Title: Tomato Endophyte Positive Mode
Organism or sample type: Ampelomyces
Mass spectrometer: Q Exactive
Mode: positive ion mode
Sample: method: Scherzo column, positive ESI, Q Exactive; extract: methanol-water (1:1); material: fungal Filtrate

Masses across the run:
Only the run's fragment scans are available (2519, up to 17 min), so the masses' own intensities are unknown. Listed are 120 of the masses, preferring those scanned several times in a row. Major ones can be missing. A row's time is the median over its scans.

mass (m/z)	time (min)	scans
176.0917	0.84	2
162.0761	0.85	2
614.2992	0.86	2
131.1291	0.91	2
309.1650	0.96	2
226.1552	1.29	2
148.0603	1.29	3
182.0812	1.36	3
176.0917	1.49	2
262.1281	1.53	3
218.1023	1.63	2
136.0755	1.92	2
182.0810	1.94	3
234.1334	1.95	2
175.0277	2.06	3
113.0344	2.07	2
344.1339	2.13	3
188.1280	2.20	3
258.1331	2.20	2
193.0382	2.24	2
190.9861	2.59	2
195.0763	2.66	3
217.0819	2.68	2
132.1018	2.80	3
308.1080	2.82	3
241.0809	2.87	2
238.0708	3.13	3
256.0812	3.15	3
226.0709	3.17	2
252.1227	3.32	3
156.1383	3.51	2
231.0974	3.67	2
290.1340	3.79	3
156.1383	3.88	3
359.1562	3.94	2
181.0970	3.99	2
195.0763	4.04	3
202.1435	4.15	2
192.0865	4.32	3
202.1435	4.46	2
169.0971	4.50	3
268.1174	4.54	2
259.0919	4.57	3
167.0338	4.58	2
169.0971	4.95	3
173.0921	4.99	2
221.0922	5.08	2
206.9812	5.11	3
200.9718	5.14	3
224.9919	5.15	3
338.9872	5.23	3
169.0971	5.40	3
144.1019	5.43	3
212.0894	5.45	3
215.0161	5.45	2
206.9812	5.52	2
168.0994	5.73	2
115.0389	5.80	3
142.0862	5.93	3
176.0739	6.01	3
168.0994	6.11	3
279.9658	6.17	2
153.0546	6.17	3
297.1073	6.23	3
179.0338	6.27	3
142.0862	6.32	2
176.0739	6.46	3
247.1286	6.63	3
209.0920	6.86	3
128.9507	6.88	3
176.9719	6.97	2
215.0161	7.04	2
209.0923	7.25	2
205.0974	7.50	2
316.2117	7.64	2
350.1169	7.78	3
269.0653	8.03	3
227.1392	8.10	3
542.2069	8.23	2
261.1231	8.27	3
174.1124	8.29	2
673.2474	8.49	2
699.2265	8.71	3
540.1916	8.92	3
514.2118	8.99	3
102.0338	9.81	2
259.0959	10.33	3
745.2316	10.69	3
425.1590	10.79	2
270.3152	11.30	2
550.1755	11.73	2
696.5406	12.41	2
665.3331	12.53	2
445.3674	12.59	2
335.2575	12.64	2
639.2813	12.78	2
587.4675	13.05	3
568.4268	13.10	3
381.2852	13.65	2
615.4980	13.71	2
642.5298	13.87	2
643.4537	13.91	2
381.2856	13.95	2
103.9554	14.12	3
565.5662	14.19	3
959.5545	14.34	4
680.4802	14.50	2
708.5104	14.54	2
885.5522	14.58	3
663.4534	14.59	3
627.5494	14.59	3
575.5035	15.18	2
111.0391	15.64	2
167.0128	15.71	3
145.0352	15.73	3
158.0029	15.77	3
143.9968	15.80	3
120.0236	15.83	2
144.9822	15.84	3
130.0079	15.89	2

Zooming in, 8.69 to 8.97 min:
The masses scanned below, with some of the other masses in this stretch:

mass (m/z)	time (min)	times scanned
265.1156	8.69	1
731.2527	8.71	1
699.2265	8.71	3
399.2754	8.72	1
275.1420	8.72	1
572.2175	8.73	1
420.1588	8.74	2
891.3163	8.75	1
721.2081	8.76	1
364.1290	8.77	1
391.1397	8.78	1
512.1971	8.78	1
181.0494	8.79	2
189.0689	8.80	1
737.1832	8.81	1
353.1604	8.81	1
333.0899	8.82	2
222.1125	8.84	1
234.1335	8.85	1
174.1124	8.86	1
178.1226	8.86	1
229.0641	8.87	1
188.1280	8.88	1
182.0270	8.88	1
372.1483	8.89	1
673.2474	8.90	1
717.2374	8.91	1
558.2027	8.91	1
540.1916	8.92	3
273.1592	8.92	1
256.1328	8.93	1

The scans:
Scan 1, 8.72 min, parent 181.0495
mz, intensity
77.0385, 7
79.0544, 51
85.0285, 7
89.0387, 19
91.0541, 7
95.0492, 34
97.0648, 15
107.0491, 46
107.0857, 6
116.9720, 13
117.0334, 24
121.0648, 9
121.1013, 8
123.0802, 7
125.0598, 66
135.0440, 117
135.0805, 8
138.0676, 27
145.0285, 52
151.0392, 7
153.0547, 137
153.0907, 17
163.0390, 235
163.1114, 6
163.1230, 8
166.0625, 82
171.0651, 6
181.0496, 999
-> Ion formula C9H9O4+; adduct and structure open. Confidence 1.00.
Peak formulas, by exact mass: 79.0544: C6H7+ | 89.0387: C7H5+ | 95.0492: C6H7O+ | 97.0648: C6H9O+ | 107.0491: C7H7O+ | 117.0334: C8H5O+ | 125.0598: C7H9O2+ | 135.0440: C8H7O2+ | 145.0285: C9H5O2+ | 153.0547: C8H9O3+ | 163.0390: C9H7O3+ | 181.0496: C9H9O4+ precursor

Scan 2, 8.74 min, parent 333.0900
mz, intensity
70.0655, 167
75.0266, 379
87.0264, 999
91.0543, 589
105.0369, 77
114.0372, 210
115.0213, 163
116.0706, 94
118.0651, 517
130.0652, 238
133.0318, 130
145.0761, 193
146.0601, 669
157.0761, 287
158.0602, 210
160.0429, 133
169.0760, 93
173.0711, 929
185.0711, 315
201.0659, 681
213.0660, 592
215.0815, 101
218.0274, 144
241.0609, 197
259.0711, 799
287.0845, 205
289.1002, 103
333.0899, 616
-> Tentative composition C16H17N2O4S+. Confidence 0.69.
Peak formulas, by exact mass: 70.0655: C4H8N+ | 75.0266: C3H7S+ | 87.0264: C4H7S+ | 91.0543: C7H7+ | 105.0369: C4H9OS+ | 114.0372: C5H8NS+ | 115.0213: C5H7OS+ | 116.0706: C5H10NO2+ | 118.0651: C8H8N+ | 130.0652: C9H8N+ | 133.0318: C5H9O2S+ | 145.0761: C9H9N2+ | 146.0601: C9H8NO+ | 157.0761: C10H9N2+ | 158.0602: C10H8NO+ | 160.0429: C6H10NO2S+ | 169.0760: C11H9N2+ | 173.0711: C10H9N2O+ | 185.0711: C11H9N2O+ | 201.0659: C11H9N2O2+ | 213.0660: C12H9N2O2+ | 215.0815: C12H11N2O2+ | 218.0274: C11H8NO2S+ | 241.0609: C13H9N2O3+ | 259.0711: C13H11N2O4+ | 287.0845: C15H15N2O2S+ | 289.1002: C15H17N2O2S+ | 333.0899: C16H17N2O4S+ precursor

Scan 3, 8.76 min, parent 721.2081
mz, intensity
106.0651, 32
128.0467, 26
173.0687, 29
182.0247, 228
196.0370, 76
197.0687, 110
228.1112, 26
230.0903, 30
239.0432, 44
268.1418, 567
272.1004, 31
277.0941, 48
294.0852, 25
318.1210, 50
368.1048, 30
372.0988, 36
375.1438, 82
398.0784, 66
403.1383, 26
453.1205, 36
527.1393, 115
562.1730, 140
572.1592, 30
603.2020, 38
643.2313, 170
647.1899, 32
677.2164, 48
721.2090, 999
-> [M+Na]+ of C32H38N6O8S2; probably CC1(C)SC(C(NC(=O)C(N)c2ccccc2)C(=O)NC(C(=O)NC2C(=O)N3C2SC(C)(C)C3C(=O)O)c2ccccc2)NC1C(=O)O or a near isomer. Confidence 0.76. Likely class: Peptidomimetics.
Peak formulas, by exact mass: 106.0651: C7H8N+ | 128.0467: C7H7NNa+ | 173.0687: C8H10N2NaO+ | 182.0247: C6H9NNaO2S+ | 196.0370: C10H7NNaO2+ | 197.0687: C10H10N2NaO+ | 228.1112: C11H15N3NaO+ | 230.0903: C10H13N3NaO2+ | 239.0432: C11H8N2NaO3+ | 268.1418: C14H19N3NaO+ | 643.2313: C31H36N6NaO6S+ | 647.1899: C29H32N6NaO8S+ | 677.2164: C31H38N6NaO6S2+ | 721.2090: C32H38N6NaO8S2+ precursor

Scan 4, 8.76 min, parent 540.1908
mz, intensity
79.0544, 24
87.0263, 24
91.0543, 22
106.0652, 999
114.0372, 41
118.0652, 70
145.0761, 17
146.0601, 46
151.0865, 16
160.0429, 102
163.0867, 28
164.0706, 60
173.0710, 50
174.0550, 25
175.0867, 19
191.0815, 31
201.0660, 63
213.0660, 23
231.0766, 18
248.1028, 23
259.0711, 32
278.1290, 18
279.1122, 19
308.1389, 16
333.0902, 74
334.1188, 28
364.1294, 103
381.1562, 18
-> Likely formula C26H29N5O6S ([M+H]+, ion C26H30N5O6S+). Confidence 0.97. Likely class: Peptidomimetics.
Peak formulas, by exact mass: 106.0652: C7H8N+ | 114.0372: C5H8NS+ | 118.0652: C8H8N+ | 146.0601: C9H8NO+ | 160.0429: C6H10NO2S+ | 164.0706: C9H10NO2+ | 173.0710: C10H9N2O+

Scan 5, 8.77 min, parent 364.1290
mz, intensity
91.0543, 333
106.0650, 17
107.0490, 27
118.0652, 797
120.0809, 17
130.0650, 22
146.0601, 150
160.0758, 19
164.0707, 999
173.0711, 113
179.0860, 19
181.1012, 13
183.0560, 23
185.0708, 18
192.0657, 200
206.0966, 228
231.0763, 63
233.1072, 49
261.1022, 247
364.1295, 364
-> Ion formula C20H18N3O4+; adduct and structure open. Confidence 0.91.
Peak formulas, by exact mass: 91.0543: C7H7+ | 118.0652: C8H8N+ | 146.0601: C9H8NO+ | 164.0707: C9H10NO2+ | 173.0711: C10H9N2O+ | 192.0657: C10H10NO3+ | 206.0966: C15H12N+ | 231.0763: C12H11N2O3+ | 233.1072: C16H13N2+ | 261.1022: C17H13N2O+ | 364.1295: C20H18N3O4+ precursor

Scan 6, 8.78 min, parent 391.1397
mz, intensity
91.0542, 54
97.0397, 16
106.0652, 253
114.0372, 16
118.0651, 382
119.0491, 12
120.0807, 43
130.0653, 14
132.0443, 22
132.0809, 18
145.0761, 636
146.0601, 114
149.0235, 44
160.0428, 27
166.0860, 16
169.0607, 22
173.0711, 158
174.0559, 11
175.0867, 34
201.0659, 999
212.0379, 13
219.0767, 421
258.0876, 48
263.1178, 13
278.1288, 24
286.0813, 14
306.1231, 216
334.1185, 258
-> Tentative composition C21H19N4O4+. Confidence 0.88.
Peak formulas, by exact mass: 91.0542: C7H7+ | 106.0652: C7H8N+ | 118.0651: C8H8N+ | 120.0807: C8H10N+ | 145.0761: C9H9N2+ | 146.0601: C9H8NO+ | 149.0235: C8H5O3+ | 173.0711: C10H9N2O+ | 201.0659: C11H9N2O2+ | 219.0767: C11H11N2O3+ | 258.0876: C13H12N3O3+ | 306.1231: C18H16N3O2+ | 334.1185: C19H16N3O3+

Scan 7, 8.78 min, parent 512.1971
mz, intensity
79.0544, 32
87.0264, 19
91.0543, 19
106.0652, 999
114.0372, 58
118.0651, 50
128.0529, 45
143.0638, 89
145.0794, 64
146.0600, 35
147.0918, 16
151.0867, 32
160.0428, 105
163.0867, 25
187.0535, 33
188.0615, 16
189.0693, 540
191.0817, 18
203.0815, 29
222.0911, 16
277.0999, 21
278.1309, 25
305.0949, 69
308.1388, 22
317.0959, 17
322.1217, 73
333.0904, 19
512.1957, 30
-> Likely formula C25H29N5O5S ([M+H]+, ion C25H30N5O5S+). Confidence 0.92.
Peak formulas, by exact mass: 106.0652: C7H8N+ | 114.0372: C5H8NS+ | 118.0651: C8H8N+ | 128.0529: C6H10NS+ | 143.0638: C6H11N2S+ | 145.0794: C6H13N2S+ | 160.0428: C6H10NO2S+ | 512.1957: C25H30N5O5S+ precursor

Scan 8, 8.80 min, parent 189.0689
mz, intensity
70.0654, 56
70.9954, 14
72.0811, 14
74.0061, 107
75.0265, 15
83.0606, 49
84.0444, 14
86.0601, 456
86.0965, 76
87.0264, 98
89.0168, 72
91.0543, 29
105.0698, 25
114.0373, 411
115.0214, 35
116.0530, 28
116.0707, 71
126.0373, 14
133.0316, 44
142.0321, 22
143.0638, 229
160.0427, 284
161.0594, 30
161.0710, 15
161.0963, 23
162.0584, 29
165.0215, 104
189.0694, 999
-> Ion formula C7H13N2O2S+; adduct and structure open. Confidence 1.00. Likely class: Carboxylic acids and derivatives.
Peak formulas, by exact mass: 70.0654: C4H8N+ | 74.0061: C2H4NS+ | 83.0606: C4H7N2+ | 86.0601: C4H8NO+ | 86.0965: C5H12N+ | 87.0264: C4H7S+ | 89.0168: C2H5N2S+ | 91.0543: C7H7+ | 114.0373: C5H8NS+ | 115.0214: C5H7OS+ | 116.0530: C5H10NS+ | 116.0707: C5H10NO2+ | 133.0316: C5H9O2S+ | 142.0321: C6H8NOS+ | 143.0638: C6H11N2S+ | 160.0427: C6H10NO2S+ | 162.0584: C6H12NO2S+ | 189.0694: C7H13N2O2S+ precursor

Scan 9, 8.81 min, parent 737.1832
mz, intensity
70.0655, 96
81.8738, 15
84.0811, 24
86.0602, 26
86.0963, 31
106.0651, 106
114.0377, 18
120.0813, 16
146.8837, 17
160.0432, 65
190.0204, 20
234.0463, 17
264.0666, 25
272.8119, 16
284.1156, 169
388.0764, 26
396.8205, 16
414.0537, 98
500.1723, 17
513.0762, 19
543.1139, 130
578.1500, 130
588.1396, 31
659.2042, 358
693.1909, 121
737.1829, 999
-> Comes out with scan 3, and the two masses fit one molecule, C32H38N6O8S2, as [M+Na]+ there and [M+K]+ here. That would make the ion C32H38KN6O8S2+.
Peak formulas, by exact mass: 70.0655: C4H8N+ | 84.0811: C5H10N+ | 86.0602: C4H8NO+ | 86.0963: C5H12N+ | 106.0651: C7H8N+ | 114.0377: C5H8NS+ | 120.0813: C8H10N+ | 160.0432: C6H10NO2S+ | 264.0666: C8H19KNO4S+ | 588.1396: C29H31KN3O4S2+ | 659.2042: C31H36KN6O6S+ | 693.1909: C31H38KN6O6S2+ | 737.1829: C32H38KN6O8S2+ precursor

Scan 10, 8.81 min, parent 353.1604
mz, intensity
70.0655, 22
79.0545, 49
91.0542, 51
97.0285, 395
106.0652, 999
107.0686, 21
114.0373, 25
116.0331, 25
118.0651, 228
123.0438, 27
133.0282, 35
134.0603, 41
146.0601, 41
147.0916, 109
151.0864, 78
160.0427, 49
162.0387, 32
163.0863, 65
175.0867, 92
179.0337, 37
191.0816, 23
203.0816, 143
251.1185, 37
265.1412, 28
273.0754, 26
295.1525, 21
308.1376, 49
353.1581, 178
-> Candidate ion formulas, none certain: C19H21N4O3+ 0.53. Top candidate: [M+H]+ of C19H20N4O3. If C19H21N4O3+: fragments: 203.0816 C11H11N2O2+, 175.0867 C10H11N2O+, 163.0863 C9H11N2O+, 151.0864 C8H11N2O+, 147.0916 C9H11N2+, 146.0601 C9H8NO+, 134.0603 C8H8NO+, 118.0651 C8H8N+, 106.0652 C7H8N+, 97.0285 C5H5O2+, 91.0542 C7H7+, 79.0545 C6H7+.

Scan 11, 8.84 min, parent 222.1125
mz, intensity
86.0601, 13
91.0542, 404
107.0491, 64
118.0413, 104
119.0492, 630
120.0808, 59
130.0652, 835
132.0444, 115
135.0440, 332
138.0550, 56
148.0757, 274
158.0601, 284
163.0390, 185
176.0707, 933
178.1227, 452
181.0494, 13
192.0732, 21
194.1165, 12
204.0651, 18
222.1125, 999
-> Ion formula C12H16NO3+; adduct and structure open. Confidence 1.00.
Peak formulas, by exact mass: 91.0542: C7H7+ | 107.0491: C7H7O+ | 118.0413: C8H6O+• | 119.0492: C8H7O+ | 120.0808: C8H10N+ | 130.0652: C9H8N+ | 132.0444: C8H6NO+ | 135.0440: C8H7O2+ | 138.0550: C7H8NO2+ | 148.0757: C9H10NO+ | 158.0601: C10H8NO+ | 163.0390: C9H7O3+ | 176.0707: C10H10NO2+ | 178.1227: C11H16NO+ | 222.1125: C12H16NO3+ precursor

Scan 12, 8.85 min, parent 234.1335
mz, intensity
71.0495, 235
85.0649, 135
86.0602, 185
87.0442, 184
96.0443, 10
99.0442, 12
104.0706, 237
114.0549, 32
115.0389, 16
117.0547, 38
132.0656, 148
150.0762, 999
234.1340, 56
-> Likely formula C10H19NO5 ([M+H]+, ion C10H20NO5+). Confidence 0.96.
Peak formulas, by exact mass: 71.0495: C4H7O+ | 85.0649: C5H9O+ | 86.0602: C4H8NO+ | 87.0442: C4H7O2+ | 104.0706: C4H10NO2+ | 132.0656: C5H10NO3+ | 150.0762: C5H12NO4+ | 234.1340: C10H20NO5+ precursor

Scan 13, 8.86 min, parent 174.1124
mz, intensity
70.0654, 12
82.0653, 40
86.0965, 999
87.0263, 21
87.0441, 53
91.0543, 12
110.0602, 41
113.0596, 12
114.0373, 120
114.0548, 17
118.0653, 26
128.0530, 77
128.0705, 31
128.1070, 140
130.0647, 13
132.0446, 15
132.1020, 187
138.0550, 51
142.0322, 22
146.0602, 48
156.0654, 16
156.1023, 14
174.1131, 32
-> Likely formula C8H15NO3 ([M+H]+, ion C8H16NO3+). Confidence 0.96. Likely class: Carboxylic acids and derivatives.
Possible structures for C8H15NO3 [M+H]+ (probability): N-acetyl-l-leucine, CC(=O)NC(CC(C)C)C(=O)O, p=48% | N-Acetyl-allo-isoleucine, CCC(C)C(NC(C)=O)C(=O)O, p=6% | none of these, p=46%
Peak formulas, by exact mass: 82.0653: C5H8N+ | 86.0965: C5H12N+ | 87.0441: C4H7O2+ | 110.0602: C6H8NO+ | 128.1070: C7H14NO+ | 132.1020: C6H14NO2+ | 174.1131: C8H16NO3+ precursor

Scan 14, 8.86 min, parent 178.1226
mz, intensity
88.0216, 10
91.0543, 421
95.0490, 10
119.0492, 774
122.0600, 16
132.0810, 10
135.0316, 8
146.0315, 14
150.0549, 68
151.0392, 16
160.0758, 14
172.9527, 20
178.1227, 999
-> Ion formula C11H16NO+; adduct and structure open. Confidence 1.00.
Possible structures for C11H16NO [M]+ (probability): [(E)-2-(4-hydroxyphenyl)ethenyl]-trimethylazanium, C[N+](C)(C)C=Cc1ccc(O)cc1, p=12% | trimethyl(phenacyl)azanium, C[N+](C)(C)CC(=O)c1ccccc1, p=10% | trimethyl-(4-methylbenzoyl)azanium, Cc1ccc(C(=O)[N+](C)(C)C)cc1, p=6% | (2-formylphenyl)methyl-trimethylazanium, C[N+](C)(C)Cc1ccccc1C=O, p=5% | none of these, p=67%
Peak formulas, by exact mass: 91.0543: C7H7+ | 119.0492: C8H7O+ | 178.1227: C11H16NO+ precursor

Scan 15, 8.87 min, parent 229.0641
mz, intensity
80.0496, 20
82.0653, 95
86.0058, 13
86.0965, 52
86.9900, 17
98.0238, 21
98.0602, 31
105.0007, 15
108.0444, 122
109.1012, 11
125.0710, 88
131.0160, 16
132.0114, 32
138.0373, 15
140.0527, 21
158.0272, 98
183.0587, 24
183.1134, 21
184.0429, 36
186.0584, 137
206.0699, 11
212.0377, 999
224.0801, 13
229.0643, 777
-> Ion formula C9H13N2O3S+; adduct and structure open. Confidence 0.99. Likely class: Carboxylic acids and derivatives.
Peak formulas, by exact mass: 82.0653: C5H8N+ | 108.0444: C6H6NO+ | 125.0710: C6H9N2O+ | 158.0272: C6H8NO2S+ | 186.0584: C8H12NO2S+ | 212.0377: C9H10NO3S+ | 229.0643: C9H13N2O3S+ precursor

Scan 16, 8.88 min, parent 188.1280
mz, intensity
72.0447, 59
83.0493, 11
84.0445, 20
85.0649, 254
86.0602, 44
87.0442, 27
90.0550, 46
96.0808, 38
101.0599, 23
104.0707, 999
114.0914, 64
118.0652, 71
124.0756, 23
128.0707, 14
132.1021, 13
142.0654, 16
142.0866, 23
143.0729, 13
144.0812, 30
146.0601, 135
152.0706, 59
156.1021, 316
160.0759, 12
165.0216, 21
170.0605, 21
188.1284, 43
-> Likely formula C9H17NO3 ([M+H]+, ion C9H18NO3+). Confidence 0.98.
Peak formulas, by exact mass: 72.0447: C3H6NO+ | 85.0649: C5H9O+ | 86.0602: C4H8NO+ | 90.0550: C3H8NO2+ | 104.0707: C4H10NO2+ | 114.0914: C6H12NO+ | 118.0652: C8H8N+ | 156.1021: C8H14NO2+ | 188.1284: C9H18NO3+ precursor

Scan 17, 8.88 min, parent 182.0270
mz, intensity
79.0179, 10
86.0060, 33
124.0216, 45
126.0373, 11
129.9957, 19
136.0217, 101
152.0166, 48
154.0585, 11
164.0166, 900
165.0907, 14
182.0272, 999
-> Likely formula C8H7NO2S ([M+H]+, ion C8H8NO2S+). Confidence 0.88.
Possible structures for C8H7NO2S [M+H]+ (probability): OCc1ccc(-c2nccs2)o1 (in silico), p=21% | none of these, p=79%
Peak formulas, by exact mass: 124.0216: C6H6NS+ | 136.0217: C7H6NS+ | 152.0166: C7H6NOS+ | 164.0166: C8H6NOS+ | 182.0272: C8H8NO2S+ precursor

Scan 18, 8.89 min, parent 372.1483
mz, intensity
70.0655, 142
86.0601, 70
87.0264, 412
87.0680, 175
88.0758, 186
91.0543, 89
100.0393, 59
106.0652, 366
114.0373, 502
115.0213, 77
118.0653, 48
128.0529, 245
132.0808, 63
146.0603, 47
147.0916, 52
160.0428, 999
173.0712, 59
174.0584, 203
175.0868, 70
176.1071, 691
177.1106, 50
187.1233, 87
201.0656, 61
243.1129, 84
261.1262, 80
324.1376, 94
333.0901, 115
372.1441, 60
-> Small ions: 147.0916 C9H11N2+, 132.0808 C9H10N+, 106.0652 C7H8N+, 100.0393 C4H6NO2+, 91.0543 C7H7+, 88.0758 C4H10NO+, 86.0601 C4H8NO+, 70.0655 C4H8N+. Candidate ion formulas, none certain: C18H22N5O2S+ 0.34.

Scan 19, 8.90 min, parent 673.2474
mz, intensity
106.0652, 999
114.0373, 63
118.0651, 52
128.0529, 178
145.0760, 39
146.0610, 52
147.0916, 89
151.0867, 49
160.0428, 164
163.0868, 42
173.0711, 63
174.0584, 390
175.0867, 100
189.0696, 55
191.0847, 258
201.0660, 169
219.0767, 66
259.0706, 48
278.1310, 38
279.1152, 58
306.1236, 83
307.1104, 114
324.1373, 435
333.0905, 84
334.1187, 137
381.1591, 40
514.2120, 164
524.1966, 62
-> Tentatively CC1(C)SC(CNC(=O)C(NC(=O)C(NC(=O)C(N)c2ccccc2)C2NC(C(=O)O)C(C)(C)S2)c2ccccc2)NC1C(=O)O or a related isomer (C31H40N6O7S2, [M+H]+). Confidence 0.52. Likely class: Carboxylic acids and derivatives.
Possible structures for C31H40N6O7S2 [M+H]+ (probability): CC1(C)SC(CNC(=O)C(NC(=O)C(NC(=O)C(N)c2ccccc2)C2NC(C(=O)O)C(C)(C)S2)c2ccccc2)NC1C(=O)O, p=41% | none of these, p=59%
Peak formulas, by exact mass: 106.0652: C7H8N+ | 114.0373: C5H8NS+ | 118.0651: C8H8N+ | 128.0529: C6H10NS+ | 146.0610: C9H8NO+ | 147.0916: C9H11N2+ | 151.0867: C8H11N2O+ | 160.0428: C6H10NO2S+ | 163.0868: C9H11N2O+ | 173.0711: C10H9N2O+ | 174.0584: C7H12NO2S+ | 175.0867: C10H11N2O+ | 219.0767: C11H11N2O3+ | 514.2120: C25H32N5O5S+ | 524.1966: C26H30N5O5S+

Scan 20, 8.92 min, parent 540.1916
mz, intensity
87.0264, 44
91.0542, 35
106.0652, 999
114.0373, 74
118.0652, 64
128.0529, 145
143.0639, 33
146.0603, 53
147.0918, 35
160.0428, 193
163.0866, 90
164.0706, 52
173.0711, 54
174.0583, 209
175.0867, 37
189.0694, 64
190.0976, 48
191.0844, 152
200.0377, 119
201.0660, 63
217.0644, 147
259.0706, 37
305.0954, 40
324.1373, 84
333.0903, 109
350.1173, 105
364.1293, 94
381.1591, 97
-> Likely formula C26H29N5O6S ([M+H]+, ion C26H30N5O6S+). Confidence 0.91. Likely class: Peptidomimetics.
Peak formulas, by exact mass: 87.0264: C4H7S+ | 106.0652: C7H8N+ | 114.0373: C5H8NS+ | 118.0652: C8H8N+ | 128.0529: C6H10NS+ | 146.0603: C9H8NO+ | 160.0428: C6H10NO2S+ | 163.0866: C9H11N2O+ | 164.0706: C9H10NO2+ | 173.0711: C10H9N2O+ | 174.0583: C7H12NO2S+ | 190.0976: C10H12N3O+ | 191.0844: C7H15N2O2S+ | 200.0377: C8H10NO3S+

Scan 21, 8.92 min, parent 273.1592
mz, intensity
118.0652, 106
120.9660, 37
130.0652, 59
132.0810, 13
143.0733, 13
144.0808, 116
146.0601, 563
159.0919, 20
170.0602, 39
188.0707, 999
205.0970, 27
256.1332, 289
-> Ion formula C16H21N2O2+; adduct and structure open. Confidence 0.99.
Peak formulas, by exact mass: 118.0652: C8H8N+ | 130.0652: C9H8N+ | 144.0808: C10H10N+ | 146.0601: C9H8NO+ | 188.0707: C11H10NO2+ | 256.1332: C16H18NO2+

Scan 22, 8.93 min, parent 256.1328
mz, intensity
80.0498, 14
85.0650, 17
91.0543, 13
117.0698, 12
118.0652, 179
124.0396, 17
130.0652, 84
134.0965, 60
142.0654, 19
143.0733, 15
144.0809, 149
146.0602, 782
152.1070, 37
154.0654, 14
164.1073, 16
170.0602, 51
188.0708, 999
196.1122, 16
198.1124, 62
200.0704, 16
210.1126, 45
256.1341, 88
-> Ion formula C16H18NO2+; adduct and structure open. Confidence 0.99.
Peak formulas, by exact mass: 118.0652: C8H8N+ | 130.0652: C9H8N+ | 134.0965: C9H12N+ | 144.0809: C10H10N+ | 146.0602: C9H8NO+ | 170.0602: C11H8NO+ | 188.0708: C11H10NO2+ | 256.1341: C16H18NO2+ precursor

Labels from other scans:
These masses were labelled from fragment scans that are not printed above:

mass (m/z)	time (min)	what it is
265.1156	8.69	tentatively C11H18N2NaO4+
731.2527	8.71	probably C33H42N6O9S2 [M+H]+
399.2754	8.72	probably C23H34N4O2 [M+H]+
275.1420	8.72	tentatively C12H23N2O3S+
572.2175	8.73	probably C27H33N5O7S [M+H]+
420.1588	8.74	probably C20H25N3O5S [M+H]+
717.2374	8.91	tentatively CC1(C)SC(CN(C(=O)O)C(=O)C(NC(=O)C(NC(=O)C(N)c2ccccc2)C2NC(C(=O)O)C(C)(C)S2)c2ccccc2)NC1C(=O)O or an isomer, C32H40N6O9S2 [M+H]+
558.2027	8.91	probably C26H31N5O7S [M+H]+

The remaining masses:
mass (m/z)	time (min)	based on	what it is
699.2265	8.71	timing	probably [M+H]+ of the molecule that gives 721.2081 (C32H38N6O8S2)
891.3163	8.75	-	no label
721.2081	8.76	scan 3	likely CC1(C)SC(C(NC(=O)C(N)c2ccccc2)C(=O)NC(C(=O)NC2C(=O)N3C2SC(C)(C)C3C(=O)O)c2ccccc2)NC1C(=O)O or an isomer, C32H38N6O8S2 [M+Na]+
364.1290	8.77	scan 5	C20H18N3O4+
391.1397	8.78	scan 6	tentatively C21H19N4O4+
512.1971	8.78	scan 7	probably C25H29N5O5S [M+H]+
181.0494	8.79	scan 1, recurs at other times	C9H9O4+ (perhaps background, or a peak's tail)
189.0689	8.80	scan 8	C7H13N2O2S+
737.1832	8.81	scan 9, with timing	probably [M+K]+ of the molecule that gives 721.2081 (C32H38N6O8S2)
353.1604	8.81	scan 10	no label
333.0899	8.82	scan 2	tentatively C16H17N2O4S+
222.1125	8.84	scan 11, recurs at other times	C12H16NO3+ (perhaps background, or a peak's tail)
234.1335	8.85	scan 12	probably C10H19NO5 [M+H]+
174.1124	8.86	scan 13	probably C8H15NO3 [M+H]+
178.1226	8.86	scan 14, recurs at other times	C11H16NO+ (perhaps background, or a peak's tail)
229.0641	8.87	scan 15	C9H13N2O3S+
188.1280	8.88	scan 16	probably C9H17NO3 [M+H]+
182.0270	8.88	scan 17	probably C8H7NO2S [M+H]+
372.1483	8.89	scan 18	no label
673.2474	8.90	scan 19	tentatively CC1(C)SC(CNC(=O)C(NC(=O)C(NC(=O)C(N)c2ccccc2)C2NC(C(=O)O)C(C)(C)S2)c2ccccc2)NC1C(=O)O or an isomer, C31H40N6O7S2 [M+H]+
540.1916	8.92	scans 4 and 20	probably C26H29N5O6S [M+H]+
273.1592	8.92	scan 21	C16H21N2O2+
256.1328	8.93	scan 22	C16H18NO2+

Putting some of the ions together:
- At 8.76 min, 3 masses probably come from one molecule, likely CC1(C)SC(C(NC(=O)C(N)c2ccccc2)C(=O)NC(C(=O)NC2C(=O)N3C2SC(C)(C)C3C(=O)O)c2ccccc2)NC1C(=O)O or an isomer (C32H38N6O8S2): 721.2081 [M+Na]+, 699.2265 [M+H]+ and 737.1832 [M+K]+.